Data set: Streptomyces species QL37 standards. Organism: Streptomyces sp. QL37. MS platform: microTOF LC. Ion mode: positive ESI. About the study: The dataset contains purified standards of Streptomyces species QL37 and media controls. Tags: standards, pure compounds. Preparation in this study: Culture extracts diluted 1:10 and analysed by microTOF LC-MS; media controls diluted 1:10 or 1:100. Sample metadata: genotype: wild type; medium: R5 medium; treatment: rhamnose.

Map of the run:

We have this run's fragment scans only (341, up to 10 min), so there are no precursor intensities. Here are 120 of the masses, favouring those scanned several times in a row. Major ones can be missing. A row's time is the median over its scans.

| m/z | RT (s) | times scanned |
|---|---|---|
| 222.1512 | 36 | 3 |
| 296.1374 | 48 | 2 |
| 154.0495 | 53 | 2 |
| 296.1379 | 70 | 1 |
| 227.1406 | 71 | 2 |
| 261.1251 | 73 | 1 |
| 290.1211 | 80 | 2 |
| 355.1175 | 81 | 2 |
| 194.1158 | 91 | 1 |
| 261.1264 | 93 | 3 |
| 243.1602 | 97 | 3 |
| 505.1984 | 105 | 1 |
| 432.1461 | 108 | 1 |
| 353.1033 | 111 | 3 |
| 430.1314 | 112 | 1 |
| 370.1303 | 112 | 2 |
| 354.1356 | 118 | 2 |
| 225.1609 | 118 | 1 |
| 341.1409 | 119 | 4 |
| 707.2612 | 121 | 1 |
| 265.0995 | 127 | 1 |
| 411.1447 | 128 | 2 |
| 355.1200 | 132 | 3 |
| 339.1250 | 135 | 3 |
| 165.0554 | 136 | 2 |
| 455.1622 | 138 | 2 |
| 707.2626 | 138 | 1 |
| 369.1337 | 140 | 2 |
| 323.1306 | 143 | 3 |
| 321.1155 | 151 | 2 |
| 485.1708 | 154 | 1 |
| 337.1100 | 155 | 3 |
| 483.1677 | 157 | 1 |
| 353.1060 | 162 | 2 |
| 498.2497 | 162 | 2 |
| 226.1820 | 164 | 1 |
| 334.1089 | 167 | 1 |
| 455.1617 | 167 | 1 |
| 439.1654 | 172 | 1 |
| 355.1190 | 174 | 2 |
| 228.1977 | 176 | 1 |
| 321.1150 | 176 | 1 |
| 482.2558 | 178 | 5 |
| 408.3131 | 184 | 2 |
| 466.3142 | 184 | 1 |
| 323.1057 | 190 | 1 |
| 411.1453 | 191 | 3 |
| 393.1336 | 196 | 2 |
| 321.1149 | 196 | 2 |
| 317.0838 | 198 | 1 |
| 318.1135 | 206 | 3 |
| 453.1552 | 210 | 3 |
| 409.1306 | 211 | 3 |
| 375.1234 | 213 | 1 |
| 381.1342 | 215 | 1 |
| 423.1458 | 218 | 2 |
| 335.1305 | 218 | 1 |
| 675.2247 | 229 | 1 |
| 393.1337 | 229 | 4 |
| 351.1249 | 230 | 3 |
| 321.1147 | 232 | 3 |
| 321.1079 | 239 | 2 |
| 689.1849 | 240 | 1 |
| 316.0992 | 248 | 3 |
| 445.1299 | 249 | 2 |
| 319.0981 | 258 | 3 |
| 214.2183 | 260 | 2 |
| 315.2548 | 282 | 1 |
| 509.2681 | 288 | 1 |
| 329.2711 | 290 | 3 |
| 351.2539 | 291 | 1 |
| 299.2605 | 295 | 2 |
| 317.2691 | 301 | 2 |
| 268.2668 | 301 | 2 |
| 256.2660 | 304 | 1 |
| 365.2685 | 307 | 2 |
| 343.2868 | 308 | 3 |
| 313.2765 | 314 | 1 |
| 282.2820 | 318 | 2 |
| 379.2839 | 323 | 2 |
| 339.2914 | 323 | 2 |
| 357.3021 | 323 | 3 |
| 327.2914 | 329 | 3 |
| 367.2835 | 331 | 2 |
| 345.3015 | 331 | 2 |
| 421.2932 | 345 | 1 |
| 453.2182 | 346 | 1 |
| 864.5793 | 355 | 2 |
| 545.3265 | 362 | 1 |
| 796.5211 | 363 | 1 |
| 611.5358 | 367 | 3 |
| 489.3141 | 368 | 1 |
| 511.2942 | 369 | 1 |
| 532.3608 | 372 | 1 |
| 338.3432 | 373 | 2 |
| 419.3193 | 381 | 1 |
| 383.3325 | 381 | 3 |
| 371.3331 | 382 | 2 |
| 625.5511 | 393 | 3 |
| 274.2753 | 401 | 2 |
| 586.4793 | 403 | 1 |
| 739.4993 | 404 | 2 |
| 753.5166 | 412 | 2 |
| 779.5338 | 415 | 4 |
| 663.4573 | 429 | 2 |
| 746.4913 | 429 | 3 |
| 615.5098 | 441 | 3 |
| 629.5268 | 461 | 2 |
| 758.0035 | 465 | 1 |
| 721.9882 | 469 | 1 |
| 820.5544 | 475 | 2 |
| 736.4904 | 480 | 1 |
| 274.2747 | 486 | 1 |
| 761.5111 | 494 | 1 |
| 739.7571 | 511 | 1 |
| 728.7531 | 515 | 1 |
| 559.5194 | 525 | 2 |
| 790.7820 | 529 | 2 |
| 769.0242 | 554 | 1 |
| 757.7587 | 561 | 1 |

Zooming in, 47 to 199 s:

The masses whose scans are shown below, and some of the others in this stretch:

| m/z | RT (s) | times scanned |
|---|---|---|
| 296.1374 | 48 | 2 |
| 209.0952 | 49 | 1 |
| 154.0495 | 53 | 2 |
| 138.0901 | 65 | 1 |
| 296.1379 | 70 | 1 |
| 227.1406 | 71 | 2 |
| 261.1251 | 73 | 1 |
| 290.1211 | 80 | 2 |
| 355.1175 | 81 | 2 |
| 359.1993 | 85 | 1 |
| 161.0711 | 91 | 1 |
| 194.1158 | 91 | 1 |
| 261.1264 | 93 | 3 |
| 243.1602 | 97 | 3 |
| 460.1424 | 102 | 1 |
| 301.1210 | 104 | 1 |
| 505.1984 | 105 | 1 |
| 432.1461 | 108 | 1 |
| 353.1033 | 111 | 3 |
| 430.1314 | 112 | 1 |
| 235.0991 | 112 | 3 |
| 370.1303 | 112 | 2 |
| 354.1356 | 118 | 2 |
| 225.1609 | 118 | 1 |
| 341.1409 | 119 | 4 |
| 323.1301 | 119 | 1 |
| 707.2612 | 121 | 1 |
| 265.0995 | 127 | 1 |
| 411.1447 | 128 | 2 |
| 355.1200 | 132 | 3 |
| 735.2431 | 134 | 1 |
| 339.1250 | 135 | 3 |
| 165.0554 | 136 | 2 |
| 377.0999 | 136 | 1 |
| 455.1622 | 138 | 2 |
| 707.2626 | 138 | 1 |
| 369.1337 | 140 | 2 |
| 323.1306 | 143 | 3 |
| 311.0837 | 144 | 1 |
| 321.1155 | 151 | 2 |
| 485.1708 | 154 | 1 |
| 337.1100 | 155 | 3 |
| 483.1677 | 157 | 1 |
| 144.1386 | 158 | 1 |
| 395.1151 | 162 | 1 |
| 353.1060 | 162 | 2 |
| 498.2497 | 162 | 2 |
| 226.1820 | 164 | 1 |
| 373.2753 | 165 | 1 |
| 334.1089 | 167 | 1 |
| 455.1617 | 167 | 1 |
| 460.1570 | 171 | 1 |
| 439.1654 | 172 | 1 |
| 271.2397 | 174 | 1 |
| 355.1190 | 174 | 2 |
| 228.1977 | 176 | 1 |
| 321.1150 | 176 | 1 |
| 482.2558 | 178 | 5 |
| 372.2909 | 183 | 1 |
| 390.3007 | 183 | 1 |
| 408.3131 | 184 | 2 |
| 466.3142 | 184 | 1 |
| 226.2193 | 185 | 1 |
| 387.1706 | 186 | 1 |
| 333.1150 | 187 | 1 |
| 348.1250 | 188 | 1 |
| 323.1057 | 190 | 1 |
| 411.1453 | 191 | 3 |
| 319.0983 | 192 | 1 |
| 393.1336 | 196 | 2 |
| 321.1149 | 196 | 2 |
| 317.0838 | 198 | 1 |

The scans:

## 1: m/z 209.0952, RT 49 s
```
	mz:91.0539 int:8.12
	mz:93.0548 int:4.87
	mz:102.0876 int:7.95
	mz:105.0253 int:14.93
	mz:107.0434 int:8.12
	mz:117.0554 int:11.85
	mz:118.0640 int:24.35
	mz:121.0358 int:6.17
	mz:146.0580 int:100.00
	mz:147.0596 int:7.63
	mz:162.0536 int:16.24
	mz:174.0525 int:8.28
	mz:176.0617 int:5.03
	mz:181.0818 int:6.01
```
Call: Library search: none. Ranked ion formulas (unconfirmed): C8H18O4P+, score 0.23.

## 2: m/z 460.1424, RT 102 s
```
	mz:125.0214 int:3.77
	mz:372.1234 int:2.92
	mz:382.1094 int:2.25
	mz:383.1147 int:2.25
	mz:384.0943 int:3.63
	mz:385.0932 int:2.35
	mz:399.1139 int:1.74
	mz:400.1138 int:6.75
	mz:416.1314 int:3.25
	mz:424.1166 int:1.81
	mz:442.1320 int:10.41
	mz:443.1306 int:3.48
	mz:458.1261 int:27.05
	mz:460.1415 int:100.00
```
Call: Ion formula probably C26H22NO7+.

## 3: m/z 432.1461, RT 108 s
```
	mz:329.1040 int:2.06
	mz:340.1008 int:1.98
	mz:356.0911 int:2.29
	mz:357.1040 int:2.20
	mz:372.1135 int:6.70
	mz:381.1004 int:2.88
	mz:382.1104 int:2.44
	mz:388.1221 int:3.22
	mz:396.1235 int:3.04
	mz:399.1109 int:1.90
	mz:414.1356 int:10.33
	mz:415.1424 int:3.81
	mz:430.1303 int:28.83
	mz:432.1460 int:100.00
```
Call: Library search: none. Ranked ion formulas (unconfirmed): C17H26N3O8S+, score 0.42. Mass differences fit H2O to 414.1356, 2 H2O to 396.1235.

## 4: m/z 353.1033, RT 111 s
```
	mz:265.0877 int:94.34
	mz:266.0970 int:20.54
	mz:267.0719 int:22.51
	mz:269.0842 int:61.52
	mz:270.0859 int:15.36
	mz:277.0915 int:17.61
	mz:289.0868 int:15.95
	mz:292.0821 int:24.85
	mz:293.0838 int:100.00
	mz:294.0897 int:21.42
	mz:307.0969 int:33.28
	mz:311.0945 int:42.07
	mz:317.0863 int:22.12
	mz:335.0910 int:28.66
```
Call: [M+H]+ of C20H16O6; a weak lead is COc1cccc2c1C(=O)c1c(O)cc3c(c1C2=O)C(=O)CC(C)(O)C3 or something close to it. Estimated probability 0.55.
Candidates for C20H16O6 [M+H]+, with the chance of each: 0.10 COc1cccc2c1C(=O)c1c(O)cc3c(c1C2=O)C(=O)CC(C)(O)C3; 0.90 not listed
Peak formulas, by exact mass: 335.0910 = C20H15O5+; 311.0945 = C18H15O5+; 307.0969 = C19H15O4+; 293.0838 = C18H13O4+; 289.0868 = C19H13O3+; 265.0877 = C17H13O3+

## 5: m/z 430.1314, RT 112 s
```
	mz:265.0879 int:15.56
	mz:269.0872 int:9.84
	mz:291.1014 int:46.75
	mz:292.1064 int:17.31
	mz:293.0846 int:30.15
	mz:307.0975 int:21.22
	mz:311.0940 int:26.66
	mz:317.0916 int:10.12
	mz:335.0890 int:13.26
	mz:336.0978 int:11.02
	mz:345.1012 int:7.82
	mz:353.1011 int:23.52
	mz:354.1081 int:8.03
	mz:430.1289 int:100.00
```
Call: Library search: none. Ranked ion formulas (unconfirmed): C25H20NO6+, score 0.14.

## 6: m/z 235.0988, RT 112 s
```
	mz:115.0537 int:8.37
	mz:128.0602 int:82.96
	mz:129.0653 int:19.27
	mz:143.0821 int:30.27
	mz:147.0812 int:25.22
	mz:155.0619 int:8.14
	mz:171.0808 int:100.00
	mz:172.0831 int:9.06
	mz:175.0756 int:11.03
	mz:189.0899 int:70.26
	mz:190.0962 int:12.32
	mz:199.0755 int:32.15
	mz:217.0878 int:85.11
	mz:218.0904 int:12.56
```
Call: Level 3: related to the [M+H]+ ion of Dihydrocitrinone, Cc1c(O)c(C(=O)O)c(O)c2c1C(C)C(C)OC2=O, with -O2 (-31.9898 Da). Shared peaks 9, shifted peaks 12. Formula C13H14O4, [M+H]+. The link is tentative.
Peak formulas, by exact mass: 217.0878 = C13H13O3+; 199.0755 = C13H11O2+; 189.0899 = C12H13O2+; 175.0756 = C11H11O2+; 171.0808 = C12H11O+; 147.0812 = C10H11O+; 115.0537 = C9H7+

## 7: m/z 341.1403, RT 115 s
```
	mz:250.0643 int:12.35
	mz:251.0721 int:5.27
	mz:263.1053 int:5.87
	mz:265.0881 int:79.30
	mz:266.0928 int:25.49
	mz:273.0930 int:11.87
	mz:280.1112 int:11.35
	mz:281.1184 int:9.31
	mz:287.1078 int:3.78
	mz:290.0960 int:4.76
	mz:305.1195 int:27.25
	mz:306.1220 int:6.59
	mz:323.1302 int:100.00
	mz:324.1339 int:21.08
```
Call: The ion is C20H21O5+. Estimated probability 0.90.
Peak formulas, by exact mass: 323.1302 = C20H19O4+; 305.1195 = C20H17O3+; 281.1184 = C18H17O3+; 273.0930 = C19H13O2+; 265.0881 = C17H13O3+; 263.1053 = C18H15O2+; 251.0721 = C16H11O3+

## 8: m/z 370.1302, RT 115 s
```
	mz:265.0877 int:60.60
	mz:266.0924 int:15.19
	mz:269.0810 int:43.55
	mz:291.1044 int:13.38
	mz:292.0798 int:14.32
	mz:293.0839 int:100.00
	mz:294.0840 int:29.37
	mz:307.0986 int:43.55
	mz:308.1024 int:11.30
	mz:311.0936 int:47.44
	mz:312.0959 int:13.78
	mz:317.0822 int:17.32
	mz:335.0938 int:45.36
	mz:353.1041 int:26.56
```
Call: Appears at about the same time as scan 4, and together they fit one molecule, C20H16O6, as [M+H]+ there and [M+NH4]+ here. The ion is then C20H20NO6+.
Peak formulas, by exact mass: 353.1041 = C20H17O6+; 335.0938 = C20H15O5+; 317.0822 = C20H13O4+; 311.0936 = C18H15O5+; 307.0986 = C19H15O4+; 293.0839 = C18H13O4+; 292.0798 = C14H14NO6+; 291.1044 = C19H15O3+; 269.0810 = C16H13O4+; 265.0877 = C17H13O3+

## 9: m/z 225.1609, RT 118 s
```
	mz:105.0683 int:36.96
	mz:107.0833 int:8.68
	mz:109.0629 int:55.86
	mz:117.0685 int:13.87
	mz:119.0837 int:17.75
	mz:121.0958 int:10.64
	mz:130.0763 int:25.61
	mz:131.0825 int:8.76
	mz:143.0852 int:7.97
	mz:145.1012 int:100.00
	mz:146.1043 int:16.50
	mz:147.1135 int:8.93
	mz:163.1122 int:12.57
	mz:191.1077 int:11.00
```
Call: Ion formula probably C12H21N2O2+. Estimated probability 0.53.
Peak formulas, by exact mass: 163.1122 = C11H15O+; 147.1135 = C6H15N2O2+; 145.1012 = C11H13+; 143.0852 = C11H11+; 121.0958 = C4H13N2O2+; 119.0837 = C9H11+; 117.0685 = C9H9+; 109.0629 = C7H9O+; 107.0833 = C3H11N2O2+; 105.0683 = C8H9+

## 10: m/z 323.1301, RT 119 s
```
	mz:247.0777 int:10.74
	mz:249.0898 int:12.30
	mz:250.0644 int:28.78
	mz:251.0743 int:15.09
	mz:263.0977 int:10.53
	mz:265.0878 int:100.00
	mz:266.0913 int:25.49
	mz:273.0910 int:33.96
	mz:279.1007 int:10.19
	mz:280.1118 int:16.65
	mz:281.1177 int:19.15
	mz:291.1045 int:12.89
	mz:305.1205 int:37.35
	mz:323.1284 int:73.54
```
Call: The ion is C20H19O4+. Estimated probability 0.95.
Peak formulas, by exact mass: 323.1284 = C20H19O4+ precursor; 305.1205 = C20H17O3+; 291.1045 = C19H15O3+; 281.1177 = C18H17O3+; 279.1007 = C18H15O3+; 273.0910 = C19H13O2+; 265.0878 = C17H13O3+; 249.0898 = C17H13O2+; 247.0777 = C17H11O2+

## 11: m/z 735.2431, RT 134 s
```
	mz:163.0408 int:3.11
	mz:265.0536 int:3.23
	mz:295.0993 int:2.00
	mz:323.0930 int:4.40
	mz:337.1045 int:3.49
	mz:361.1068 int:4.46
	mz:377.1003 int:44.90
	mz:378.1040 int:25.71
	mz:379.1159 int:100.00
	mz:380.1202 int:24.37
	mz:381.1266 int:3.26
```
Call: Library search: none. Ranked ion formulas (unconfirmed): C31H43O20+, score 0.15.

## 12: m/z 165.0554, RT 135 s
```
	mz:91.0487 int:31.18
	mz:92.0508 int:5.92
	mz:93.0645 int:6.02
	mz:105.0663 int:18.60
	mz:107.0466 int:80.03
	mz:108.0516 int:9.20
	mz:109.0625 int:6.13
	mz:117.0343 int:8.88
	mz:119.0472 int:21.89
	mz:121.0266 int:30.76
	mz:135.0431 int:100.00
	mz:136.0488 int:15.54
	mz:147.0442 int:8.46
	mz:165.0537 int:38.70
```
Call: The ion is C9H9O3+. Estimated probability 1.00.
Peak formulas, by exact mass: 165.0537 = C9H9O3+ precursor; 147.0442 = C9H7O2+; 135.0431 = C8H7O2+; 121.0266 = C7H5O2+; 119.0472 = C8H7O+; 117.0343 = C8H5O+

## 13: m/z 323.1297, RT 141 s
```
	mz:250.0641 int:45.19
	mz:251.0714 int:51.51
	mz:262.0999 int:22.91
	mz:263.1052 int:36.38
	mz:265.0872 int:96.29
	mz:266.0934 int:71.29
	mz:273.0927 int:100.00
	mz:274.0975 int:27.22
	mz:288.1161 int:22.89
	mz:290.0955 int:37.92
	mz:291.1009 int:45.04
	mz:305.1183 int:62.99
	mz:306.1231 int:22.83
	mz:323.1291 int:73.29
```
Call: The ion is C20H19O4+. Estimated probability 0.95.
Peak formulas, by exact mass: 323.1291 = C20H19O4+ precursor; 305.1183 = C20H17O3+; 291.1009 = C19H15O3+; 273.0927 = C19H13O2+; 265.0872 = C17H13O3+; 263.1052 = C18H15O2+; 251.0714 = C16H11O3+

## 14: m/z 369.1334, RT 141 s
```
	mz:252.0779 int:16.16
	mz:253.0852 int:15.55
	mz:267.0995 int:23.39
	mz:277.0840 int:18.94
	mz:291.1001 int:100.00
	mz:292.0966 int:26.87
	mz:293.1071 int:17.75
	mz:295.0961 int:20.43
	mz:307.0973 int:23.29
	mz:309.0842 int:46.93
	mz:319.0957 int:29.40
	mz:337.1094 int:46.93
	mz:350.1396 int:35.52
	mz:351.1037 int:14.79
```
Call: Likely formula C21H20O6 ([M+H]+, ion C21H21O6+). This scan alone may not settle the call. Estimated probability 0.87.
Peak formulas, by exact mass: 337.1094 = C20H17O5+; 319.0957 = C20H15O4+; 307.0973 = C19H15O4+; 295.0961 = C18H15O4+; 291.1001 = C19H15O3+; 277.0840 = C18H13O3+; 267.0995 = C17H15O3+; 253.0852 = C16H13O3+

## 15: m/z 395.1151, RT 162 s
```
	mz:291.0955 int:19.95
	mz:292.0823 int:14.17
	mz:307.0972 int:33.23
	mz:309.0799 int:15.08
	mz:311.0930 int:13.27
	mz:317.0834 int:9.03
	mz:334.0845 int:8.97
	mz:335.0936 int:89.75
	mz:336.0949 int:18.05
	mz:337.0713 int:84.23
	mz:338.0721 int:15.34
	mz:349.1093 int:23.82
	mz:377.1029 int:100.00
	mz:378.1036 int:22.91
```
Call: Likely formula C22H18O7 ([M+H]+, ion C22H19O7+). Estimated probability 0.97.
Candidates for C22H18O7 [M+H]+, with the chance of each: 0.12 COc1cccc2c1C(=O)c1c(cc3c(c1O)C(=O)CC(O)(CC(C)=O)C3)C2=O (in silico); 0.88 not listed
Peak formulas, by exact mass: 377.1029 = C22H17O6+; 349.1093 = C21H17O5+; 337.0713 = C19H13O6+; 335.0936 = C20H15O5+; 317.0834 = C20H13O4+; 311.0930 = C18H15O5+; 307.0972 = C19H15O4+

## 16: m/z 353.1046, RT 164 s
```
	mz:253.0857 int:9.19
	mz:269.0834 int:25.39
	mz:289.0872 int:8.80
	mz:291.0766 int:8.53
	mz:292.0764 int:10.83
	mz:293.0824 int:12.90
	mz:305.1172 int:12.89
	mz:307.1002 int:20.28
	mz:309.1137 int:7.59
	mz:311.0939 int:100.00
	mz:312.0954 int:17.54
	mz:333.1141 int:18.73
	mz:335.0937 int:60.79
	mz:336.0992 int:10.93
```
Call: Formula C20H16O6, ion [M+H]+. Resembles 3,6-dihydroxy-8-methoxy-3-methyl-2,4-dihydrobenzo[a]anthracene-1,7,12-trione (COc1cccc2c1C(=O)c1c(O)cc3c(c1C2=O)C(=O)CC(C)(O)C3) but not peak for peak; possibly an isomer.
Peak formulas, by exact mass: 335.0937 = C20H15O5+; 311.0939 = C18H15O5+; 293.0824 = C18H13O4+; 289.0872 = C19H13O3+; 269.0834 = C16H13O4+

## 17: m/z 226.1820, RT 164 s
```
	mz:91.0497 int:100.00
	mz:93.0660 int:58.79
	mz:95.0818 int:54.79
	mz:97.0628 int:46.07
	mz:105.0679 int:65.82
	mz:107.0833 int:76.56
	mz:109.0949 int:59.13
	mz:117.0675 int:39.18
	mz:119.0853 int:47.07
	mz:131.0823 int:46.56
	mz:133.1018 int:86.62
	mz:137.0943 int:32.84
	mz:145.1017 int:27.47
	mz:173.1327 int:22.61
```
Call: Ion formula probably C13H24NO2+. Much of the strong signal is not assigned to this ion.

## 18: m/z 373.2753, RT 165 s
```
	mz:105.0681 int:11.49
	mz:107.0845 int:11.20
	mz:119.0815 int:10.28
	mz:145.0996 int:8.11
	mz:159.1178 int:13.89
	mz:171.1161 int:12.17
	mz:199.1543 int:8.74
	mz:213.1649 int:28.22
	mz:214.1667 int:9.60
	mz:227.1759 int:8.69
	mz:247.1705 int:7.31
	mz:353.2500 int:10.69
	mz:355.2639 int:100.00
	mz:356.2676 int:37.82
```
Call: The ion is C24H37O3+. Estimated probability 0.97. Likely class: Steroids and steroid derivatives.
Peak formulas, by exact mass: 355.2639 = C24H35O2+; 247.1705 = C16H23O2+; 213.1649 = C16H21+; 171.1161 = C13H15+; 159.1178 = C12H15+; 145.0996 = C11H13+; 107.0845 = C8H11+; 105.0681 = C8H9+

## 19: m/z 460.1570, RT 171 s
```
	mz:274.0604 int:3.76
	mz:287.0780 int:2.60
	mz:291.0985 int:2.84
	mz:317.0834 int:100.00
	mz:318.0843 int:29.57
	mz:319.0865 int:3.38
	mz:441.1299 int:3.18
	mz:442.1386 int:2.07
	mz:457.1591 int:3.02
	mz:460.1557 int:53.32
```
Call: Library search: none. Ranked ion formulas (unconfirmed): C22H26N3O6S+, score 0.15.

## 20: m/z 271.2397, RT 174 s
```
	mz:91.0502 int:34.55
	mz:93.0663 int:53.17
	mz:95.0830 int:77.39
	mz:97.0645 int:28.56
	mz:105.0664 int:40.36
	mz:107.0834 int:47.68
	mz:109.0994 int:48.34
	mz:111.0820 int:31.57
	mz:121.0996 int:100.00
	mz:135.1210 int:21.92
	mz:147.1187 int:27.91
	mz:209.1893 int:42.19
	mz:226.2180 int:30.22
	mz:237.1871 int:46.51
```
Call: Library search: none. Formula: undetermined. Mass differences fit CH3NO to 226.2180. By mass alone: 111.0820 C7H11O+.

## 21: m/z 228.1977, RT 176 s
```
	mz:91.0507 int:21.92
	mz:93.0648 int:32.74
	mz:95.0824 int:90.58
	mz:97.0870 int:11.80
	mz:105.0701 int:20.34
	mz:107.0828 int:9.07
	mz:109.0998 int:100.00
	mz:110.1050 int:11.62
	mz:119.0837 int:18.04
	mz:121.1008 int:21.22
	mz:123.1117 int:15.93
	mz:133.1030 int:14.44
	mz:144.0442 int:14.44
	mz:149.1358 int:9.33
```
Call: Ion formula probably C13H26NO2+. Much of the strong signal is not assigned to this ion.

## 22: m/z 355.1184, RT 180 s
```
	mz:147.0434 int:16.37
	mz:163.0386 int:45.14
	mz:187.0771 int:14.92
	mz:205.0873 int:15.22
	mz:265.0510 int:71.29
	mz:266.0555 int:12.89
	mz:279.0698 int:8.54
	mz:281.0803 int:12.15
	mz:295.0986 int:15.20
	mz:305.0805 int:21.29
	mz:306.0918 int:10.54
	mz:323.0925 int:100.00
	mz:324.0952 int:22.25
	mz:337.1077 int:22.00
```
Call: Likely formula C20H18O6 ([M+H]+, ion C20H19O6+). Estimated probability 0.82.
Peak formulas, by exact mass: 337.1077 = C20H17O5+; 323.0925 = C19H15O5+; 305.0805 = C19H13O4+; 295.0986 = C18H15O4+; 281.0803 = C17H13O4+; 265.0510 = C16H9O4+; 205.0873 = C12H13O3+; 187.0771 = C12H11O2+; 163.0386 = C9H7O3+; 147.0434 = C9H7O2+

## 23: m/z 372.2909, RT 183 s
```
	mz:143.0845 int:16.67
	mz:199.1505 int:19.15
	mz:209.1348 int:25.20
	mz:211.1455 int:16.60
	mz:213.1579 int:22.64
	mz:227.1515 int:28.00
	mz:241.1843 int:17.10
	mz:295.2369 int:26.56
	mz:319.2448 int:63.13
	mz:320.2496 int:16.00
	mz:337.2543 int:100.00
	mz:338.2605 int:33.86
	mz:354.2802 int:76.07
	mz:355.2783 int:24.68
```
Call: The ion is C24H38NO2+. This scan alone may not settle the call. Estimated probability 0.94.
Peak formulas, by exact mass: 354.2802 = C24H36NO+; 337.2543 = C24H33O+; 319.2448 = C24H31+; 143.0845 = C11H11+

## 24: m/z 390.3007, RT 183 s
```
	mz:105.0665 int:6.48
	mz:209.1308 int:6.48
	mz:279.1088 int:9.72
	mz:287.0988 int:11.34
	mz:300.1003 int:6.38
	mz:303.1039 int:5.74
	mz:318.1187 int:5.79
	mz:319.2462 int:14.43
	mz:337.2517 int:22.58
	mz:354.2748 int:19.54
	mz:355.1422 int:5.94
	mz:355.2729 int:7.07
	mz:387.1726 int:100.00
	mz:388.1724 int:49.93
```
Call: Ion formula probably C24H40NO3+. This scan alone may not settle the call. Much of the strong signal is not assigned to this ion.

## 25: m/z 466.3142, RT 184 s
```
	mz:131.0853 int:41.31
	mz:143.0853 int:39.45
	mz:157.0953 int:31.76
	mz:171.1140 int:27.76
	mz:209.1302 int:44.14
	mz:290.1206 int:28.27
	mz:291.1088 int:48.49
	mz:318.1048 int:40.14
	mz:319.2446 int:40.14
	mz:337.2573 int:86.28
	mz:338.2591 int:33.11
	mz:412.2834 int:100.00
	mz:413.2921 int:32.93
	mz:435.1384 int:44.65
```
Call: Ion formula probably C26H44NO6+. Estimated probability 0.58. Likely class: Steroids and steroid derivatives.
Peak formulas, by exact mass: 413.2921 = C23H41O6+; 412.2834 = C26H38NO3+; 337.2573 = C17H37O6+; 209.1302 = C16H17+; 143.0853 = C11H11+; 131.0853 = C10H11+

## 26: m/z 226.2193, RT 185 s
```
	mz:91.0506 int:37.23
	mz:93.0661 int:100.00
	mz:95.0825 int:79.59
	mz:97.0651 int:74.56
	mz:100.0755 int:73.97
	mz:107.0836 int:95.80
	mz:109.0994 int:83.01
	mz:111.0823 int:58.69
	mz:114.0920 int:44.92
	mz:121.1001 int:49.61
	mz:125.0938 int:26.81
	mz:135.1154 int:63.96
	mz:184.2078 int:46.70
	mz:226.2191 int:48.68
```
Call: Ion formula probably C14H28NO+. Estimated probability 0.55.
Peak formulas, by exact mass: 226.2191 = C14H28NO+ precursor; 184.2078 = C12H26N+; 121.1001 = C9H13+; 114.0920 = C6H12NO+; 111.0823 = C7H11O+; 109.0994 = C8H13+; 107.0836 = C8H11+; 100.0755 = C5H10NO+; 97.0651 = C6H9O+

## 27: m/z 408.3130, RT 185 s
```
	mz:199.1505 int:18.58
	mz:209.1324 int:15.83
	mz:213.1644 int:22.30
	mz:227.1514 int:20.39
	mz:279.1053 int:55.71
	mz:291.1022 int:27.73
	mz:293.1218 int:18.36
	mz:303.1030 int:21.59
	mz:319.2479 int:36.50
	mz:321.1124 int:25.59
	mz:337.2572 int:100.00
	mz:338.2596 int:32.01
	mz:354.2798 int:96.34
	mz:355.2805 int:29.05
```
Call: The ion is C24H42NO4+. This scan alone may not settle the call.

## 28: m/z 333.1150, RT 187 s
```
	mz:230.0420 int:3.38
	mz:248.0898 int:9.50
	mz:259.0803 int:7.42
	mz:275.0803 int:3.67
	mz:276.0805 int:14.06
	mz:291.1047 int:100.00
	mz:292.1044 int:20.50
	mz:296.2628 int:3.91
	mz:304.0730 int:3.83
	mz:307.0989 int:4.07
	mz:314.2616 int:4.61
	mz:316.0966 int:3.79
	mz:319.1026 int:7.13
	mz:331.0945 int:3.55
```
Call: Ion formula probably C21H17O4+. Possibly formed in the source. Estimated probability 0.57.
Peak formulas, by exact mass: 307.0989 = C19H15O4+; 291.1047 = C19H15O3+

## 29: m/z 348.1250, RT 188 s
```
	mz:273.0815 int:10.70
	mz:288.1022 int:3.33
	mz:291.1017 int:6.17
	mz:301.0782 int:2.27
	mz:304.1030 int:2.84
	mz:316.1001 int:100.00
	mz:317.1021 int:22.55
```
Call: The ion is C21H18NO4+. Estimated probability 0.96.
Peak formulas, by exact mass: 316.1001 = C20H14NO3+; 291.1017 = C19H15O3+

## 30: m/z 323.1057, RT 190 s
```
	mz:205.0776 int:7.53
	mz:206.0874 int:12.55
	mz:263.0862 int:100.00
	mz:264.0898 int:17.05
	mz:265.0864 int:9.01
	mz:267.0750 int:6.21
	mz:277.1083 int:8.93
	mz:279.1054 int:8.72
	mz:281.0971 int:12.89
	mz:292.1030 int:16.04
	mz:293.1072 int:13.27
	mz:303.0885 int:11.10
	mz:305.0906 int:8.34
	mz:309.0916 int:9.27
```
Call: The ion is C18H15N2O4+. This scan alone may not settle the call. Much of the strong signal is not assigned to this ion.

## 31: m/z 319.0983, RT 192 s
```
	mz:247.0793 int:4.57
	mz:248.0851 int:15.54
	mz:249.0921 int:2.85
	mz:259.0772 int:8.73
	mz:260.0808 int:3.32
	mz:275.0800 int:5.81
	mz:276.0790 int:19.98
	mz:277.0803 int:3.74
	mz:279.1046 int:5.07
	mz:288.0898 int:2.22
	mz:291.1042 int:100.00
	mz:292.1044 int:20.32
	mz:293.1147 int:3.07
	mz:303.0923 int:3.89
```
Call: The ion is C20H15O4+. Estimated probability 0.98.
Peak formulas, by exact mass: 291.1042 = C19H15O3+; 259.0772 = C18H11O2+

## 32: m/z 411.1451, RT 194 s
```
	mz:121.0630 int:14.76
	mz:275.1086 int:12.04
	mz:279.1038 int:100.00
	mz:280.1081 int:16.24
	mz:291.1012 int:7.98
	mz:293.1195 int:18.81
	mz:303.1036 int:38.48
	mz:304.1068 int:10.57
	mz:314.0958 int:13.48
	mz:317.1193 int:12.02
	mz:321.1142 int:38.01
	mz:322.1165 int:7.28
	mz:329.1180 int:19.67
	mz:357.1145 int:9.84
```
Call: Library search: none. Ranked ion formulas (unconfirmed): C23H23O7+, score 0.63. If C23H23O7+: assigned ions: 357.1145 C23H17O4+, 329.1180 C22H17O3+, 321.1142 C20H17O4+, 317.1193 C21H17O3+, 303.1036 C20H15O3+, 293.1195 C19H17O3+, 291.1012 C19H15O3+, 279.1038 C18H15O3+, 275.1086 C19H15O2+, 121.0630 C8H9O+. Mass differences fit C5H8O4 to 279.1038.

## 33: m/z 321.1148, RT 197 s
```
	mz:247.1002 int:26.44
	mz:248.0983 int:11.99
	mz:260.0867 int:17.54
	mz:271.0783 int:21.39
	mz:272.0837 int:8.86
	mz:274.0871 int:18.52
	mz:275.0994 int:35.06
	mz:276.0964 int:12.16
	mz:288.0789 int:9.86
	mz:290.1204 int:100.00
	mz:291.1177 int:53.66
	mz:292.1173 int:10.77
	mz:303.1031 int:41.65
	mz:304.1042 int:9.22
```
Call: Likely metal adduct ion. Estimated probability 0.54.

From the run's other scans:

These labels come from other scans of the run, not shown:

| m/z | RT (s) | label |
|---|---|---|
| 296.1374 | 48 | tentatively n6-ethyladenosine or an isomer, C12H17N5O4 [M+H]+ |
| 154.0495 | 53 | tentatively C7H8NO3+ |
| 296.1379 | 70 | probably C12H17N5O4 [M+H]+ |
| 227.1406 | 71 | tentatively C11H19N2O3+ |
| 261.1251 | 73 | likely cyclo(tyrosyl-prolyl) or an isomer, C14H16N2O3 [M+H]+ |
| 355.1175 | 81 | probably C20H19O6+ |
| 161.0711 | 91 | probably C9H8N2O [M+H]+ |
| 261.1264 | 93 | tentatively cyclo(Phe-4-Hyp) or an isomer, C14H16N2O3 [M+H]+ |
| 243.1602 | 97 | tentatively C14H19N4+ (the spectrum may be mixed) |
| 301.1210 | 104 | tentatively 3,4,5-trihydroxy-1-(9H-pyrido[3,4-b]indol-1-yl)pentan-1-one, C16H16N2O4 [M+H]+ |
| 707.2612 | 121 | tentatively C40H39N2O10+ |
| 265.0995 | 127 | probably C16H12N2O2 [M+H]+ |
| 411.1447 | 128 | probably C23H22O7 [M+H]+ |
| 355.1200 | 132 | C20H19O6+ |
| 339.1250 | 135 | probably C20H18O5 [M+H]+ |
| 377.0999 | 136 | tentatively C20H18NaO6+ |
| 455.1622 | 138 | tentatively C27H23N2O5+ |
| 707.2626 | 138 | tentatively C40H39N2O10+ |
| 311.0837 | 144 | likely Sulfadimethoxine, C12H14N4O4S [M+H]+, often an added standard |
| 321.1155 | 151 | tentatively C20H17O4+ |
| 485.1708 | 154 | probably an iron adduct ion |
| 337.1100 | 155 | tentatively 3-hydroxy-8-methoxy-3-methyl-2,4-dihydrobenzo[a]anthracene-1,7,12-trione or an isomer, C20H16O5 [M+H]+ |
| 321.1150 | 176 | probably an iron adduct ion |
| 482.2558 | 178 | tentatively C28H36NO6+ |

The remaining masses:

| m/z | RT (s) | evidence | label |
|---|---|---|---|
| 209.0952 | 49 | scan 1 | no label |
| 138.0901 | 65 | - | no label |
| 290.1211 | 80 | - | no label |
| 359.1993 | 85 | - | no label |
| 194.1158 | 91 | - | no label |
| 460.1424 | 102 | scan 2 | tentatively C26H22NO7+ |
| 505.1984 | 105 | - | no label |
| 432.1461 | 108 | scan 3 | no label |
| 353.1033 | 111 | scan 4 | tentatively COc1cccc2c1C(=O)c1c(O)cc3c(c1C2=O)C(=O)CC(C)(O)C3 or an isomer, C20H16O6 [M+H]+ |
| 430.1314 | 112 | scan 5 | no label |
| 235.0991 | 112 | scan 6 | probably C13H14O4 [M+H]+ |
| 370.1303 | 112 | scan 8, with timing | probably [M+NH4]+ of the molecule that gives 353.1033 (C20H16O6) |
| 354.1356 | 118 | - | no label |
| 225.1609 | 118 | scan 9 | tentatively C12H21N2O2+ |
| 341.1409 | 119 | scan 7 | C20H21O5+ |
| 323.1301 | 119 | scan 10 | C20H19O4+ |
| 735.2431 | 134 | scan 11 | no label |
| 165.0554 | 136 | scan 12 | C9H9O3+ |
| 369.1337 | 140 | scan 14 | probably C21H20O6 [M+H]+ |
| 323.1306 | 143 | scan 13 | C20H19O4+ |
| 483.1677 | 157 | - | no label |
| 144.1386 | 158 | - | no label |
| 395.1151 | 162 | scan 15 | probably C22H18O7 [M+H]+ |
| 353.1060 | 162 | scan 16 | tentatively 3,6-dihydroxy-8-methoxy-3-methyl-2,4-dihydrobenzo[a]anthracene-1,7,12-trione or an isomer, C20H16O6 [M+H]+ |
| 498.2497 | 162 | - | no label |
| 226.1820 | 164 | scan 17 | tentatively C13H24NO2+ (the spectrum may be mixed) |
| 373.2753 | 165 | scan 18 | C24H37O3+ |
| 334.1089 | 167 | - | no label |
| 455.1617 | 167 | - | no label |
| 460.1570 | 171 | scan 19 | no label |
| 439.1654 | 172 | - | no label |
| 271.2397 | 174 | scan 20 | no label |
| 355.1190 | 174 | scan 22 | probably C20H18O6 [M+H]+ |
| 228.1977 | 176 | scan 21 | tentatively C13H26NO2+ (the spectrum may be mixed) |
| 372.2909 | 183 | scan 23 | probably C24H38NO2+ |
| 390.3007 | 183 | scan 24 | tentatively C24H40NO3+ (the spectrum may be mixed) |
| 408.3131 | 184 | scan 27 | probably C24H42NO4+ |
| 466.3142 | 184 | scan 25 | tentatively C26H44NO6+ |
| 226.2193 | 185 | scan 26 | tentatively C14H28NO+ |
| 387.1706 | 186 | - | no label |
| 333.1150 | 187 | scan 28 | tentatively C21H17O4+ |
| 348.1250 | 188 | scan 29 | C21H18NO4+ |
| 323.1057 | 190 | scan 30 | probably C18H15N2O4+ (the spectrum may be mixed) |
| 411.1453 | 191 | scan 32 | no label |
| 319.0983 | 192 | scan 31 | C20H15O4+ |
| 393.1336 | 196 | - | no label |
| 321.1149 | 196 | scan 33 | probably a metal adduct ion |
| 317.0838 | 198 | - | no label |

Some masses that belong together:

- At 111 s, 2 masses probably come from one molecule, tentatively COc1cccc2c1C(=O)c1c(O)cc3c(c1C2=O)C(=O)CC(C)(O)C3 or an isomer (C20H16O6): 353.1033 [M+H]+ and 370.1303 [M+NH4]+.